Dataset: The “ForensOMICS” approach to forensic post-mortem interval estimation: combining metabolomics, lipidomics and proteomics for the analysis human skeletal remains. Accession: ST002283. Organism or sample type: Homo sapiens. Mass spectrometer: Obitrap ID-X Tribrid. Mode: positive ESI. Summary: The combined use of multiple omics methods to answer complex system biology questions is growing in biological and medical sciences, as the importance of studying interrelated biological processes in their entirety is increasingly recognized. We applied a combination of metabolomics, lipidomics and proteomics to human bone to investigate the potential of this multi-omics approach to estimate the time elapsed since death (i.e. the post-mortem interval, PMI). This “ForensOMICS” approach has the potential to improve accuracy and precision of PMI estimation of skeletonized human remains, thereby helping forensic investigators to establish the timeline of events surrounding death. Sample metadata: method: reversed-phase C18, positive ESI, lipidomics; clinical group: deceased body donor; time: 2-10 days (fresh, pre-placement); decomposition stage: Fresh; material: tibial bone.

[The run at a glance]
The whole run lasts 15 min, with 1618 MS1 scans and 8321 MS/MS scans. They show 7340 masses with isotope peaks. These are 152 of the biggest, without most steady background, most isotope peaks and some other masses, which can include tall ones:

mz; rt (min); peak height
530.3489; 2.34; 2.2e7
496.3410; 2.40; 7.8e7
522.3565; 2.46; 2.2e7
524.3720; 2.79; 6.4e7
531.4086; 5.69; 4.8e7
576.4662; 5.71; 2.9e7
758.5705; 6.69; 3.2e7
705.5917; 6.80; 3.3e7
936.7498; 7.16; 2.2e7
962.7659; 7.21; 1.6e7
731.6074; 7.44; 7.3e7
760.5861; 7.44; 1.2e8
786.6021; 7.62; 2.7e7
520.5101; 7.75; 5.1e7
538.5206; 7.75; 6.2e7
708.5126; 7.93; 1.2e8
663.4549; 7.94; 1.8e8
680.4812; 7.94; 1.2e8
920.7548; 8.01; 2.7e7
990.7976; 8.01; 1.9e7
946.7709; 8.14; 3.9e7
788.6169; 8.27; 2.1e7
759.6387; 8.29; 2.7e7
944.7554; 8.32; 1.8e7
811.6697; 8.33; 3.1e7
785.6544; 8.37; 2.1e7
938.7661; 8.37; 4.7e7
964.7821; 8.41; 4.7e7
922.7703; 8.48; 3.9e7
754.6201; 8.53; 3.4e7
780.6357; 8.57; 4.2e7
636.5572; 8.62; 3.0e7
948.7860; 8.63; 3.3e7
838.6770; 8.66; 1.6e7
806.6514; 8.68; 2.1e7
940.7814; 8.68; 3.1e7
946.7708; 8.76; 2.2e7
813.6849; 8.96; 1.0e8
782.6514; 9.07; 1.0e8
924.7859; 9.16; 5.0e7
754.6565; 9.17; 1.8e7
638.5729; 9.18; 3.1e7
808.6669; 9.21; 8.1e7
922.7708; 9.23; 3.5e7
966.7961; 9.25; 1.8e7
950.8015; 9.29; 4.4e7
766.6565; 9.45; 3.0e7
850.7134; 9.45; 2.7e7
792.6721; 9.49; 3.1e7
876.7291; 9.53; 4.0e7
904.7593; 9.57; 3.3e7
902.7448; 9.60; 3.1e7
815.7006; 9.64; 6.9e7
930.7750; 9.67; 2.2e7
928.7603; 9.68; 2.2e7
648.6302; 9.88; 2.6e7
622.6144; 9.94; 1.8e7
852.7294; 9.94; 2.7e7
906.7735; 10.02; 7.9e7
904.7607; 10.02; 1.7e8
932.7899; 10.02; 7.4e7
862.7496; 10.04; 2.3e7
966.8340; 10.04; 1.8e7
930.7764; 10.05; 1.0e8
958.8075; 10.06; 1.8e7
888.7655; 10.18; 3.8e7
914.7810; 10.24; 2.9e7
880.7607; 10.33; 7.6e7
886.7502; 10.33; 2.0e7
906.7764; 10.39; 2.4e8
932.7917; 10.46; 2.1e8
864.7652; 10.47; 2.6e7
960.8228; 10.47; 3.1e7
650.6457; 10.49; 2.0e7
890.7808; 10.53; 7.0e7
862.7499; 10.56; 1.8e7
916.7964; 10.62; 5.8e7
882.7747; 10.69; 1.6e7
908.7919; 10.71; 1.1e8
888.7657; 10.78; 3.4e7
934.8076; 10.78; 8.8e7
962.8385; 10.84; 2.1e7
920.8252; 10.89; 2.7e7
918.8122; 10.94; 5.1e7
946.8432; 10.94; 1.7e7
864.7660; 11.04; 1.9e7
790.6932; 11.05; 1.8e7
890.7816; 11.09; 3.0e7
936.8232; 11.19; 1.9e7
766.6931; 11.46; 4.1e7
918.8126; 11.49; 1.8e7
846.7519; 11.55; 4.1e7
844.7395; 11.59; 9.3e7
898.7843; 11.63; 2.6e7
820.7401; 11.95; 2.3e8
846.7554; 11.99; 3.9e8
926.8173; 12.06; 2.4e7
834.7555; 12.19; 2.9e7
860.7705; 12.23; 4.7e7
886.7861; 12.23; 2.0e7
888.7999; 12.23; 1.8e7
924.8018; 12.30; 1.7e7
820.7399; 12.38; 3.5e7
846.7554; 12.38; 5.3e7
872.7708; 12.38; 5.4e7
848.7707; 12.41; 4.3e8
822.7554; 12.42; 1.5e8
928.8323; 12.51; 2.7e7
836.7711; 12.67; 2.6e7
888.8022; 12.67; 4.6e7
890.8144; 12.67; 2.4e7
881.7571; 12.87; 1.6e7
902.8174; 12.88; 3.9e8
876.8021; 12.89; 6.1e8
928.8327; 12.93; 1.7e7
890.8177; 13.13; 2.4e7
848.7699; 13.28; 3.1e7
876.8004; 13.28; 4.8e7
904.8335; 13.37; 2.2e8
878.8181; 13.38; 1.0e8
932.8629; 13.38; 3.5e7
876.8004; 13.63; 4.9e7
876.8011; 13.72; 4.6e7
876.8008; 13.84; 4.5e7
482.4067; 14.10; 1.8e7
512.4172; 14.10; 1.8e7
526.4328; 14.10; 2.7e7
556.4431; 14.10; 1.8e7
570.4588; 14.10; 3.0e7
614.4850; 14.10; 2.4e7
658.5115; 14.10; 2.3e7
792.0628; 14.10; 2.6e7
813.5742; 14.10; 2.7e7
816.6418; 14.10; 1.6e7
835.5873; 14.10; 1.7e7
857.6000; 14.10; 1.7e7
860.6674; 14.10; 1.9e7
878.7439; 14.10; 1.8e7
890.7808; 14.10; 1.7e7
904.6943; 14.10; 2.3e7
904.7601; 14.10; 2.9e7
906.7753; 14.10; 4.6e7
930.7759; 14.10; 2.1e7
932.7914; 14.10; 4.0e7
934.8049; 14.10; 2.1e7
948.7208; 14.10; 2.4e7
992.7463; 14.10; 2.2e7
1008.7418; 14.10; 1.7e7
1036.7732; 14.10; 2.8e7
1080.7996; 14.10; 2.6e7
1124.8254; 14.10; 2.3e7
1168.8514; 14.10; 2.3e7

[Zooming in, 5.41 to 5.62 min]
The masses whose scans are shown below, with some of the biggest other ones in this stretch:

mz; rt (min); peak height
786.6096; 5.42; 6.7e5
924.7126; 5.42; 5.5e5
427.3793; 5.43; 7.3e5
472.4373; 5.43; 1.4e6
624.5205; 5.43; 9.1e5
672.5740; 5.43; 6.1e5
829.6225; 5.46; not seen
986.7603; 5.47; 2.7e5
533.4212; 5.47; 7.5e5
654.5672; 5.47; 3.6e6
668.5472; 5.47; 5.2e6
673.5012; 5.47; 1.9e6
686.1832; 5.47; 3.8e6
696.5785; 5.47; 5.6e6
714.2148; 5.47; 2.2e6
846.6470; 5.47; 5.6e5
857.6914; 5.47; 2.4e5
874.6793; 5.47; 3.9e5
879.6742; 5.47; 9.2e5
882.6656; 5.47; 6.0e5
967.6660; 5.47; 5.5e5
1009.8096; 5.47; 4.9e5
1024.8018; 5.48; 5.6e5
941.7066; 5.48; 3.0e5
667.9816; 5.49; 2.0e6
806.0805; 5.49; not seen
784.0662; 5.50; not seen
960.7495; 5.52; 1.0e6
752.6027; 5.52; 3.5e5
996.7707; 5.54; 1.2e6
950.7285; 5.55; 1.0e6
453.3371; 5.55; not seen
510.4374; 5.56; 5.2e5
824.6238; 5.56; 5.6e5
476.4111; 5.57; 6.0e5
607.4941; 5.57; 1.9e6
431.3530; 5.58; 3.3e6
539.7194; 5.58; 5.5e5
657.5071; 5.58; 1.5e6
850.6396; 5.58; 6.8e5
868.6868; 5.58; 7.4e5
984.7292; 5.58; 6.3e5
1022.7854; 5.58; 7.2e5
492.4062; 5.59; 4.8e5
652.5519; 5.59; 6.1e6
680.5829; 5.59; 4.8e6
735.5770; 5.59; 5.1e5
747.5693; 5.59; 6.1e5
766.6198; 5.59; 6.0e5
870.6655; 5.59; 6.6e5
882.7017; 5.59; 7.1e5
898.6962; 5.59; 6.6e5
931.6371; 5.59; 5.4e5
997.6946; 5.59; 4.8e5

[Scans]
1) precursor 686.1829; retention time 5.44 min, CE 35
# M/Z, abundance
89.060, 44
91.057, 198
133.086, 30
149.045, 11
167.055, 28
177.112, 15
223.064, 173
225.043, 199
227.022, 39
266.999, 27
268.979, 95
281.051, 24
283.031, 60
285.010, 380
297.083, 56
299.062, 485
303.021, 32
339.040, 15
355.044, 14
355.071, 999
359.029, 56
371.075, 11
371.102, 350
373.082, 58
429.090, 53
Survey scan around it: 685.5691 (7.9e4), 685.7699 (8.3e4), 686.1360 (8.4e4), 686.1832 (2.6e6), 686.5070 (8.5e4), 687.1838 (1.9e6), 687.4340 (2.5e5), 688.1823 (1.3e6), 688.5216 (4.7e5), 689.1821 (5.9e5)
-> Reads as siloxane background ion.

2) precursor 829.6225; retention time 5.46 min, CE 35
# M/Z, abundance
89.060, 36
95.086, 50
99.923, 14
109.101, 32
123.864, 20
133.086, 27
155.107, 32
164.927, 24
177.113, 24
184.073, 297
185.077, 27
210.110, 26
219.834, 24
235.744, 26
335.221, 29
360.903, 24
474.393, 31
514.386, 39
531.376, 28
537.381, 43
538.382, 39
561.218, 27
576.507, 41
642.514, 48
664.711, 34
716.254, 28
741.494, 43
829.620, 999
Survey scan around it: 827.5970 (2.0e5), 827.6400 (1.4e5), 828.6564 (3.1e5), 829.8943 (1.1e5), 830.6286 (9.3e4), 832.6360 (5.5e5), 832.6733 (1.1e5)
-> A weak lead: SM 44:8;O2, C49H85N2O6P, [M+H]+.
Peaks: 95.086 = C7H11+ | 109.101 = C8H13+ | 155.107 = C9H15O2+ | 184.073 = C5H15NO4P+ | 474.393 = C30H52NO3+ | 537.381 = C30H54N2O4P+ | 642.514 = C41H71O3P+• | 829.620 = C49H86N2O6P+ (precursor)

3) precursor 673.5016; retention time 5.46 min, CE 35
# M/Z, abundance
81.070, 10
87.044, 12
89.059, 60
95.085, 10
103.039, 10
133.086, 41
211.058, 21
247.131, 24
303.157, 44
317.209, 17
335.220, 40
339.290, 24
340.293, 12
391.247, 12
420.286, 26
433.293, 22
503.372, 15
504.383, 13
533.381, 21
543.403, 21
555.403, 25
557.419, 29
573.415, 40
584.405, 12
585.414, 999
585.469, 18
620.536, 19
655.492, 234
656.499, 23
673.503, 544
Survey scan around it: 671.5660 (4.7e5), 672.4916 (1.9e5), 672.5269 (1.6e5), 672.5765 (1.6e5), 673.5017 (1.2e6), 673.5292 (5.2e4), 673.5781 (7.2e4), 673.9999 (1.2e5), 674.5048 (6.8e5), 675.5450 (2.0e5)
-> Tentative composition C39H70NaO7+.
Peaks: 303.157 = C16H24NaO4+ | 573.415 = C33H58NaO6+ | 585.414 = C34H58NaO6+ | 655.492 = C39H68NaO6+ | 673.503 = C39H70NaO7+ (precursor)

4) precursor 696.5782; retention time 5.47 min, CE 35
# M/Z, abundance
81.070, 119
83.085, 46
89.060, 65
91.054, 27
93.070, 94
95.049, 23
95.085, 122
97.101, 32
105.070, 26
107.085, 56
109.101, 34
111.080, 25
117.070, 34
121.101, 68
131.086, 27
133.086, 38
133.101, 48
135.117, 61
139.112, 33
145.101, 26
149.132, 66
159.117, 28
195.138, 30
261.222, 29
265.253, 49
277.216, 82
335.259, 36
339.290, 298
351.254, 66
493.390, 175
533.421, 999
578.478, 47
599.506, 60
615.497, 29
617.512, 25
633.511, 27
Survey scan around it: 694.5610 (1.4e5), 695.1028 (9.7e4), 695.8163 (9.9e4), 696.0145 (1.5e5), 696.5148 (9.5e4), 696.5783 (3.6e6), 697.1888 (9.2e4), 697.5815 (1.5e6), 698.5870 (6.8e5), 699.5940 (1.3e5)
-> Tentative composition C41H78NO7+. This scan alone may not settle the call. Some main peaks are unassigned, so the spectrum may be mixed.

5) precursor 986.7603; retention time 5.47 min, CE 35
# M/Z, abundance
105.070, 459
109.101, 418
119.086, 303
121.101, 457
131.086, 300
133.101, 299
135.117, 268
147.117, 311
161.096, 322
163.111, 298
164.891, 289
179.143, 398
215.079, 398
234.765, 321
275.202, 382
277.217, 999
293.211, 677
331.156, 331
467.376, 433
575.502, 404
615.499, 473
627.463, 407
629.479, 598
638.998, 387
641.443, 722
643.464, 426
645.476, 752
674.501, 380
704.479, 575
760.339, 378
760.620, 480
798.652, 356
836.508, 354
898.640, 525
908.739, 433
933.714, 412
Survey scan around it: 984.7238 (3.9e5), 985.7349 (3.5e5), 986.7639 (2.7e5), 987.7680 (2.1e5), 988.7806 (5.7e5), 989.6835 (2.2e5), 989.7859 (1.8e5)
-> By mass alone: 163.111 C11H15O+, 147.117 C11H15+, 131.086 C10H11+, 119.086 C9H11+, 109.101 C8H13+, 105.070 C8H9+.

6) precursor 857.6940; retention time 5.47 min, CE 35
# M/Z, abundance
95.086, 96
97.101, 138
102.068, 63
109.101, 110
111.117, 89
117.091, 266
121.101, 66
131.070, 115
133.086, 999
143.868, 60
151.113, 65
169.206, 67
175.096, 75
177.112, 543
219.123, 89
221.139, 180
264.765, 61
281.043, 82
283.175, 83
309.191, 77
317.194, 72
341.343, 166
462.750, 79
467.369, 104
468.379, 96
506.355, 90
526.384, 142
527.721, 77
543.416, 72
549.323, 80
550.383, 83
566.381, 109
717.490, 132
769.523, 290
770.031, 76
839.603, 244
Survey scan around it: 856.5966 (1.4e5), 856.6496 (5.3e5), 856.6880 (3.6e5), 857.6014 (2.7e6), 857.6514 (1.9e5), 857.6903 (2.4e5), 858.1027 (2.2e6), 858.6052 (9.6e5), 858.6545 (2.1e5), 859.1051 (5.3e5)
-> By mass alone: 131.070 C6H11O3+, 117.091 C6H13O2+, 111.117 C8H15+, 109.101 C8H13+, 97.101 C7H13+, 95.086 C7H11+. The spectrum may be mixed.

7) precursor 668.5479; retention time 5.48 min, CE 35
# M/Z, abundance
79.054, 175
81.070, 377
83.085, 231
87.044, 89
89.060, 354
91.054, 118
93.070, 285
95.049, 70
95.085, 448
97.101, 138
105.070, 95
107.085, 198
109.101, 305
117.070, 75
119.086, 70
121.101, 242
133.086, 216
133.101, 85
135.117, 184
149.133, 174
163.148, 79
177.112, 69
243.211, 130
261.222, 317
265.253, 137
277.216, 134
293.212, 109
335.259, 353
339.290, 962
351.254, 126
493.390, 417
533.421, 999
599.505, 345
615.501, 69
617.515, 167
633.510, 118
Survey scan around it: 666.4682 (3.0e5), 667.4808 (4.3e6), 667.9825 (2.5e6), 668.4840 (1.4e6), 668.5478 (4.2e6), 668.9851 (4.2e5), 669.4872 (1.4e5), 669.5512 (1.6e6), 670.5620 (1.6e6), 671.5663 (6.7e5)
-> Tentative composition C39H74NO7+. The spectrum may be mixed.
Peaks: 79.054 = C6H7+ | 81.070 = C6H9+ | 83.085 = C6H11+ | 87.044 = C4H7O2+ | 91.054 = C7H7+ | 93.070 = C7H9+ | 95.049 = C6H7O+ | 95.085 = C7H11+ | 97.101 = C7H13+ | 105.070 = C8H9+ | 107.085 = C8H11+ | 109.101 = C8H13+ | 117.070 = C9H9+ | 119.086 = C9H11+ | 149.133 = C11H17+ | 163.148 = C12H19+ | 243.211 = C18H27+ | 261.222 = C18H29O+ | 265.253 = C18H33O+ | 277.216 = C18H29O2+ | 293.212 = C18H29O3+ | 335.259 = C21H35O3+ | 339.290 = C21H39O3+ | 351.254 = C21H35O4+ | 493.390 = C30H53O5+ | 615.501 = C39H67O5+ | 633.510 = C39H69O6+

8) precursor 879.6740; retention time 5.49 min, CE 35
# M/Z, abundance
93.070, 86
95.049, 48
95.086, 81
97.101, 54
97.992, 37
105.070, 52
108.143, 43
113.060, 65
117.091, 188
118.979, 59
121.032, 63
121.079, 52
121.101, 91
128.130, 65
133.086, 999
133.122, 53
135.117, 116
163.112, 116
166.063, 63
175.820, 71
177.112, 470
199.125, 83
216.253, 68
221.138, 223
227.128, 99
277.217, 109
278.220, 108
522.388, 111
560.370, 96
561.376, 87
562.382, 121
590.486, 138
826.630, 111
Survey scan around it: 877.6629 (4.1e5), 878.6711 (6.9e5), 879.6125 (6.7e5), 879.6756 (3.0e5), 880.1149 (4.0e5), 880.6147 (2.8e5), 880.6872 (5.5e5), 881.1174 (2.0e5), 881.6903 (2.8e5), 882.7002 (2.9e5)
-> By mass alone: 163.112 C11H15O+, 133.122 C7H17O2+, 117.091 C6H13O2+, 113.060 C6H9O2+, 105.070 C8H9+, 97.101 C7H13+, 95.086 C7H11+, 93.070 C7H9+. The spectrum may be mixed.

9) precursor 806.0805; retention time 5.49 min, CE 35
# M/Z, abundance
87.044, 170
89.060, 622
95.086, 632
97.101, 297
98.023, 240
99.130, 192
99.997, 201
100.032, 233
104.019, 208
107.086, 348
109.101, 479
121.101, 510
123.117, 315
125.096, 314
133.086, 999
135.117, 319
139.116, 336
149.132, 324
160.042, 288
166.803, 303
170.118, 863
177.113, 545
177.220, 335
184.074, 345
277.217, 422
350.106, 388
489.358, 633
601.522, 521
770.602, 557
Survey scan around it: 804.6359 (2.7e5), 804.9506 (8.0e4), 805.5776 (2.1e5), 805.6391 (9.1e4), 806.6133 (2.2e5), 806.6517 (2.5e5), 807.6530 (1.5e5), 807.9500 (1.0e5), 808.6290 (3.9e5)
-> By mass alone: 170.118 C9H16NO2+, 149.132 C11H17+, 125.096 C8H13O+, 123.117 C9H15+, 109.101 C8H13+, 107.086 C8H11+, 98.023 C4H4NO2+, 97.101 C7H13+, 95.086 C7H11+, 89.060 C4H9O2+, 87.044 C4H7O2+. Possible markers: 89.060 (polyethylene glycol unit).

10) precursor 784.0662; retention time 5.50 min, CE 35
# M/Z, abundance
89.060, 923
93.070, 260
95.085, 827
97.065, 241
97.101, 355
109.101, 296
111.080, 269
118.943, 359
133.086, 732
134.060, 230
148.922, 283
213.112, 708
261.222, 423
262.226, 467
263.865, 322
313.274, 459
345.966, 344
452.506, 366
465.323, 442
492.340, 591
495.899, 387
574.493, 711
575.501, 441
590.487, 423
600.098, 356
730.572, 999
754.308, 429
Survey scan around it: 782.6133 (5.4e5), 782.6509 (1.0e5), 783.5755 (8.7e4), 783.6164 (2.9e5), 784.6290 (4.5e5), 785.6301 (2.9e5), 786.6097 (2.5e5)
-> By mass alone: 111.080 C7H11O+, 109.101 C8H13+, 97.101 C7H13+, 97.065 C6H9O+, 95.085 C7H11+, 93.070 C7H9+, 89.060 C4H9O2+. Possible markers: 89.060 (polyethylene glycol unit).

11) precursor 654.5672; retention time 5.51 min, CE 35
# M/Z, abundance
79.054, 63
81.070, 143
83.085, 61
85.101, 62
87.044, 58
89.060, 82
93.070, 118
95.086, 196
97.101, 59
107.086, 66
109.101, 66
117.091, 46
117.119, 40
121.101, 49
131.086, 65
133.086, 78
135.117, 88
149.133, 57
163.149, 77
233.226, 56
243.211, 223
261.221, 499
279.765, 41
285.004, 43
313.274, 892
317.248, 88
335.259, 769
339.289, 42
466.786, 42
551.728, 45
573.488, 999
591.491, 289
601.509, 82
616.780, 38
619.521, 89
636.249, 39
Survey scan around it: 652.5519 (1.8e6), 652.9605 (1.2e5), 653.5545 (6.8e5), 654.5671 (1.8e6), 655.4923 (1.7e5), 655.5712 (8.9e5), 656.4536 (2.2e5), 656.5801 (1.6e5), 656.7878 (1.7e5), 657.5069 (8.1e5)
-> Ion C39H76NO6+, likely [M+NH4]+ of C39H72O6; structure open.
Peaks: 79.054 = C6H7+ | 81.070 = C6H9+ | 83.085 = C6H11+ | 85.101 = C6H13+ | 87.044 = C4H7O2+ | 93.070 = C7H9+ | 95.086 = C7H11+ | 97.101 = C7H13+ | 107.086 = C8H11+ | 109.101 = C8H13+ | 117.091 = C6H13O2+ | 131.086 = C10H11+ | 149.133 = C11H17+ | 163.149 = C12H19+ | 233.226 = C17H29+ | 243.211 = C18H27+ | 261.221 = C18H29O+ | 313.274 = C19H37O3+ | 317.248 = C21H33O2+ | 335.259 = C21H35O3+ | 339.289 = C21H39O3+ | 573.488 = C37H65O4+

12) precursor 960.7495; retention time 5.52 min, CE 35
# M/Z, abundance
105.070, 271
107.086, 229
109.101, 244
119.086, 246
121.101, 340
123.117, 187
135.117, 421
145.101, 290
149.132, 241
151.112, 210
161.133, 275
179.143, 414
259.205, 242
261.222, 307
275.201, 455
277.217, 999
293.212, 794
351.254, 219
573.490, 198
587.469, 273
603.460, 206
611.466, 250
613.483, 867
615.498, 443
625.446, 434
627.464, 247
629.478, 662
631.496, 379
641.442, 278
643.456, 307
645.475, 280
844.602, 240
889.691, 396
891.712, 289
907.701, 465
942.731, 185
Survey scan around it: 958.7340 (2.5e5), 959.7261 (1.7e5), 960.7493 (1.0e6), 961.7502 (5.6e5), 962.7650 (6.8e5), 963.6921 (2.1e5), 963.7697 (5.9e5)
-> By mass alone: 161.133 C12H17+, 151.112 C10H15O+, 149.132 C11H17+, 145.101 C11H13+, 123.117 C9H15+, 119.086 C9H11+, 109.101 C8H13+, 107.086 C8H11+, 105.070 C8H9+.

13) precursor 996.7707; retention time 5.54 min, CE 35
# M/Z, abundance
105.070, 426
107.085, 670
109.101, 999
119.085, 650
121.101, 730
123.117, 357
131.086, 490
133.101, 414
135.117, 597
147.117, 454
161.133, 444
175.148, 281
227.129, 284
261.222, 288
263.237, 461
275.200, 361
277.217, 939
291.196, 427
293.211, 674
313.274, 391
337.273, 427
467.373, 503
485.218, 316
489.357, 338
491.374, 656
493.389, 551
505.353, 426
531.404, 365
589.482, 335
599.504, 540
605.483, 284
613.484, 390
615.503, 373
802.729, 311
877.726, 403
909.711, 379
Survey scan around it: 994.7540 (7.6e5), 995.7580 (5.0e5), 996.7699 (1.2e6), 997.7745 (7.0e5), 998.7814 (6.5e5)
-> By mass alone: 161.133 C12H17+, 147.117 C11H15+, 131.086 C10H11+, 123.117 C9H15+, 119.085 C9H11+, 109.101 C8H13+, 107.085 C8H11+, 105.070 C8H9+.

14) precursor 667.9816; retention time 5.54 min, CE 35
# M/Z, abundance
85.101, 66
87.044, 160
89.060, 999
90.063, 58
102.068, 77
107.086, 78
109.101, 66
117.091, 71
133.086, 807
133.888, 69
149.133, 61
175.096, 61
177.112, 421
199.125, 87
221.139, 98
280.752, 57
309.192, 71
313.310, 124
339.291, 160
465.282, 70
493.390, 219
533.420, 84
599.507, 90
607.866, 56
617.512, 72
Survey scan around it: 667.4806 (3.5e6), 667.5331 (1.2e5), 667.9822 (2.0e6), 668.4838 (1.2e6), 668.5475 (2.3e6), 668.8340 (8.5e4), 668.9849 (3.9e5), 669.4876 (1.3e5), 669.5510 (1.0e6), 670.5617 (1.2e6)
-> By mass alone: 117.091 C6H13O2+, 109.101 C8H13+, 107.086 C8H11+, 89.060 C4H9O2+, 87.044 C4H7O2+, 85.101 C6H13+. Possible markers: 89.060 (polyethylene glycol unit). The spectrum may be mixed.

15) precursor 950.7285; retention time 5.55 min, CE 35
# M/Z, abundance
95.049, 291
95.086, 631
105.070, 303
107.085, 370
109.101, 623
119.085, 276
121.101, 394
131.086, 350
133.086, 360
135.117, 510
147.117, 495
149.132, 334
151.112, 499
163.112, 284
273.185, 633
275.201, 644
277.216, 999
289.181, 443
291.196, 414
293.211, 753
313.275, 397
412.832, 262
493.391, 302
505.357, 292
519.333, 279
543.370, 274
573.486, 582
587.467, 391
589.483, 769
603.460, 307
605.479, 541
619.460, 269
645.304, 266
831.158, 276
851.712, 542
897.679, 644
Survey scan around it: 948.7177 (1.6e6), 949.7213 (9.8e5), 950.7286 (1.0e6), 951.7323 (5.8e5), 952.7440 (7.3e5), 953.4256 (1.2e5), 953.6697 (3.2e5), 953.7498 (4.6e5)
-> By mass alone: 163.112 C11H15O+, 151.112 C10H15O+, 149.132 C11H17+, 147.117 C11H15+, 131.086 C10H11+, 119.085 C9H11+, 109.101 C8H13+, 107.085 C8H11+, 105.070 C8H9+, 95.086 C7H11+, 95.049 C6H7O+.

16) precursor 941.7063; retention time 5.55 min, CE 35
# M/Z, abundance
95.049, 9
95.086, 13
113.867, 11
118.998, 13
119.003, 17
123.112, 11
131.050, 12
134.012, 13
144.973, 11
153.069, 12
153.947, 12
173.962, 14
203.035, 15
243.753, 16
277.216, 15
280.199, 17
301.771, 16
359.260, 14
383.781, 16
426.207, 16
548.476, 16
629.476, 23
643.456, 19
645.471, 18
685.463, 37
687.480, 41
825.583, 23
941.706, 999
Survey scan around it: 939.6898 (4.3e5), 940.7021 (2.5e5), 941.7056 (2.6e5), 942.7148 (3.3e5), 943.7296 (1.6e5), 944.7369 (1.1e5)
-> By mass alone: 95.086 C7H11+, 95.049 C6H7O+.

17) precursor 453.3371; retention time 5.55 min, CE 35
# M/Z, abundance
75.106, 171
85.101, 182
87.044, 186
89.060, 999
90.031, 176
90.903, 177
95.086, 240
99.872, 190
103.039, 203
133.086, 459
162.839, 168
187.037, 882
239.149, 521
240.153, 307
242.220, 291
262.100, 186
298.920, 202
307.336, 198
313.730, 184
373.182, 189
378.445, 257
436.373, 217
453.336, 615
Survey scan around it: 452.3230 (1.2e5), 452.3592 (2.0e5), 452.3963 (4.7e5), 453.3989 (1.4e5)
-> By mass alone: 103.039 C4H7O3+, 95.086 C7H11+, 89.060 C4H9O2+, 87.044 C4H7O2+, 85.101 C6H13+. Possible markers: 89.060 (polyethylene glycol unit).

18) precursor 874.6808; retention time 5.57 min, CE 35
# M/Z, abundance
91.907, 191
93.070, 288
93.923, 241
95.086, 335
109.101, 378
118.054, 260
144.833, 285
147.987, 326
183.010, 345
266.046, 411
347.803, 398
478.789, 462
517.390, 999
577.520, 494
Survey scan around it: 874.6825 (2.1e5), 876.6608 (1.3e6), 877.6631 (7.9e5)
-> By mass alone: 109.101 C8H13+, 95.086 C7H11+, 93.070 C7H9+.

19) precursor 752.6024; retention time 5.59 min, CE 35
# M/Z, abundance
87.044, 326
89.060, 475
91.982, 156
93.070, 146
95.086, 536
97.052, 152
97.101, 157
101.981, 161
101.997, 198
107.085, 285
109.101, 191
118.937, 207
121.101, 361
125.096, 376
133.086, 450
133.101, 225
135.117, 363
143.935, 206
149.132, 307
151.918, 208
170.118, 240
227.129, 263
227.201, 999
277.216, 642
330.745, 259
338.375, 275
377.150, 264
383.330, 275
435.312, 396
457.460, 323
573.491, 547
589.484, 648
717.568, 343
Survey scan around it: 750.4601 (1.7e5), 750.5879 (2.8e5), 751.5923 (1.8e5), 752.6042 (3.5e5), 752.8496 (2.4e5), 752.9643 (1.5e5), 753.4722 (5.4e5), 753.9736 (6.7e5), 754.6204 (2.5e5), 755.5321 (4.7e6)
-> By mass alone: 170.118 C9H16NO2+, 149.132 C11H17+, 125.096 C8H13O+, 109.101 C8H13+, 107.085 C8H11+, 97.101 C7H13+, 95.086 C7H11+, 93.070 C7H9+, 89.060 C4H9O2+, 87.044 C4H7O2+. Possible markers: 89.060 (polyethylene glycol unit). The spectrum may be mixed.

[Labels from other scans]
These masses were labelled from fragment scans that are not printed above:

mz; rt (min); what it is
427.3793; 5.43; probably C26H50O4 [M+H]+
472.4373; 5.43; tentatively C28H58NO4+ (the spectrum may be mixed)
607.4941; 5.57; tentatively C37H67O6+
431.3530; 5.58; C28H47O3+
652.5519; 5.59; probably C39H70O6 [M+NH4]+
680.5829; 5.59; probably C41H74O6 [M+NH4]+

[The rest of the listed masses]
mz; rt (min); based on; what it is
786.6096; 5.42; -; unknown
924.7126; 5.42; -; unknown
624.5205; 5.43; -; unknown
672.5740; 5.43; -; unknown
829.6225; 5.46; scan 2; tentatively SM 44:8;O2, C49H85N2O6P [M+H]+ (not in the survey scan, so doubtful)
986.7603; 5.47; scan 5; unknown
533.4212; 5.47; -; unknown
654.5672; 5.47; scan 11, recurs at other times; probably C39H72O6 [M+NH4]+ (perhaps background, or a peak's tail)
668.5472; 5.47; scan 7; tentatively C39H74NO7+ (the spectrum may be mixed)
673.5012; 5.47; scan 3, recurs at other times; tentatively C39H70NaO7+ (perhaps background, or a peak's tail)
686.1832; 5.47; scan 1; probably a siloxane background ion
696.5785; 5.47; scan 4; tentatively C41H78NO7+ (the spectrum may be mixed)
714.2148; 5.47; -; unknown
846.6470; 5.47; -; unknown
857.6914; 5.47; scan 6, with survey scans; probably an isotope peak of 856.6879
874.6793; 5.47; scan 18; unknown
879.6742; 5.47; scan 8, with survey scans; probably an isotope peak of 878.6714
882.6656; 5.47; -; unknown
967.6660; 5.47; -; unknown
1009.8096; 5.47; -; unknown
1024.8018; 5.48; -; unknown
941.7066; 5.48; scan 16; unknown
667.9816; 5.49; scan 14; unknown
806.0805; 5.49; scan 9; unknown
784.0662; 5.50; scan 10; unknown
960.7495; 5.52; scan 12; unknown
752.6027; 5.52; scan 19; unknown
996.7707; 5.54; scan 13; unknown
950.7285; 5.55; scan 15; unknown
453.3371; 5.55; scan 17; unknown
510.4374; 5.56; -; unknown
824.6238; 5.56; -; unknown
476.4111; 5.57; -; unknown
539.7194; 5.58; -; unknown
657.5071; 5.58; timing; probably [M+Na]+ of the molecule that gives 652.5519 (C39H70O6)
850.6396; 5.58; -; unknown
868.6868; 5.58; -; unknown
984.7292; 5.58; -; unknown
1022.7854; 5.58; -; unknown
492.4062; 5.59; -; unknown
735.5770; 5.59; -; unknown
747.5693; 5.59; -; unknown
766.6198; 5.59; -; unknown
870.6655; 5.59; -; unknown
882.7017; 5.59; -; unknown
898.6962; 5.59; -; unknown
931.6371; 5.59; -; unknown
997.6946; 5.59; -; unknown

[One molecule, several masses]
- At 5.59 min, 2 masses probably come from one molecule, C39H70O6: 652.5519 [M+NH4]+ and 657.5071 [M+Na]+.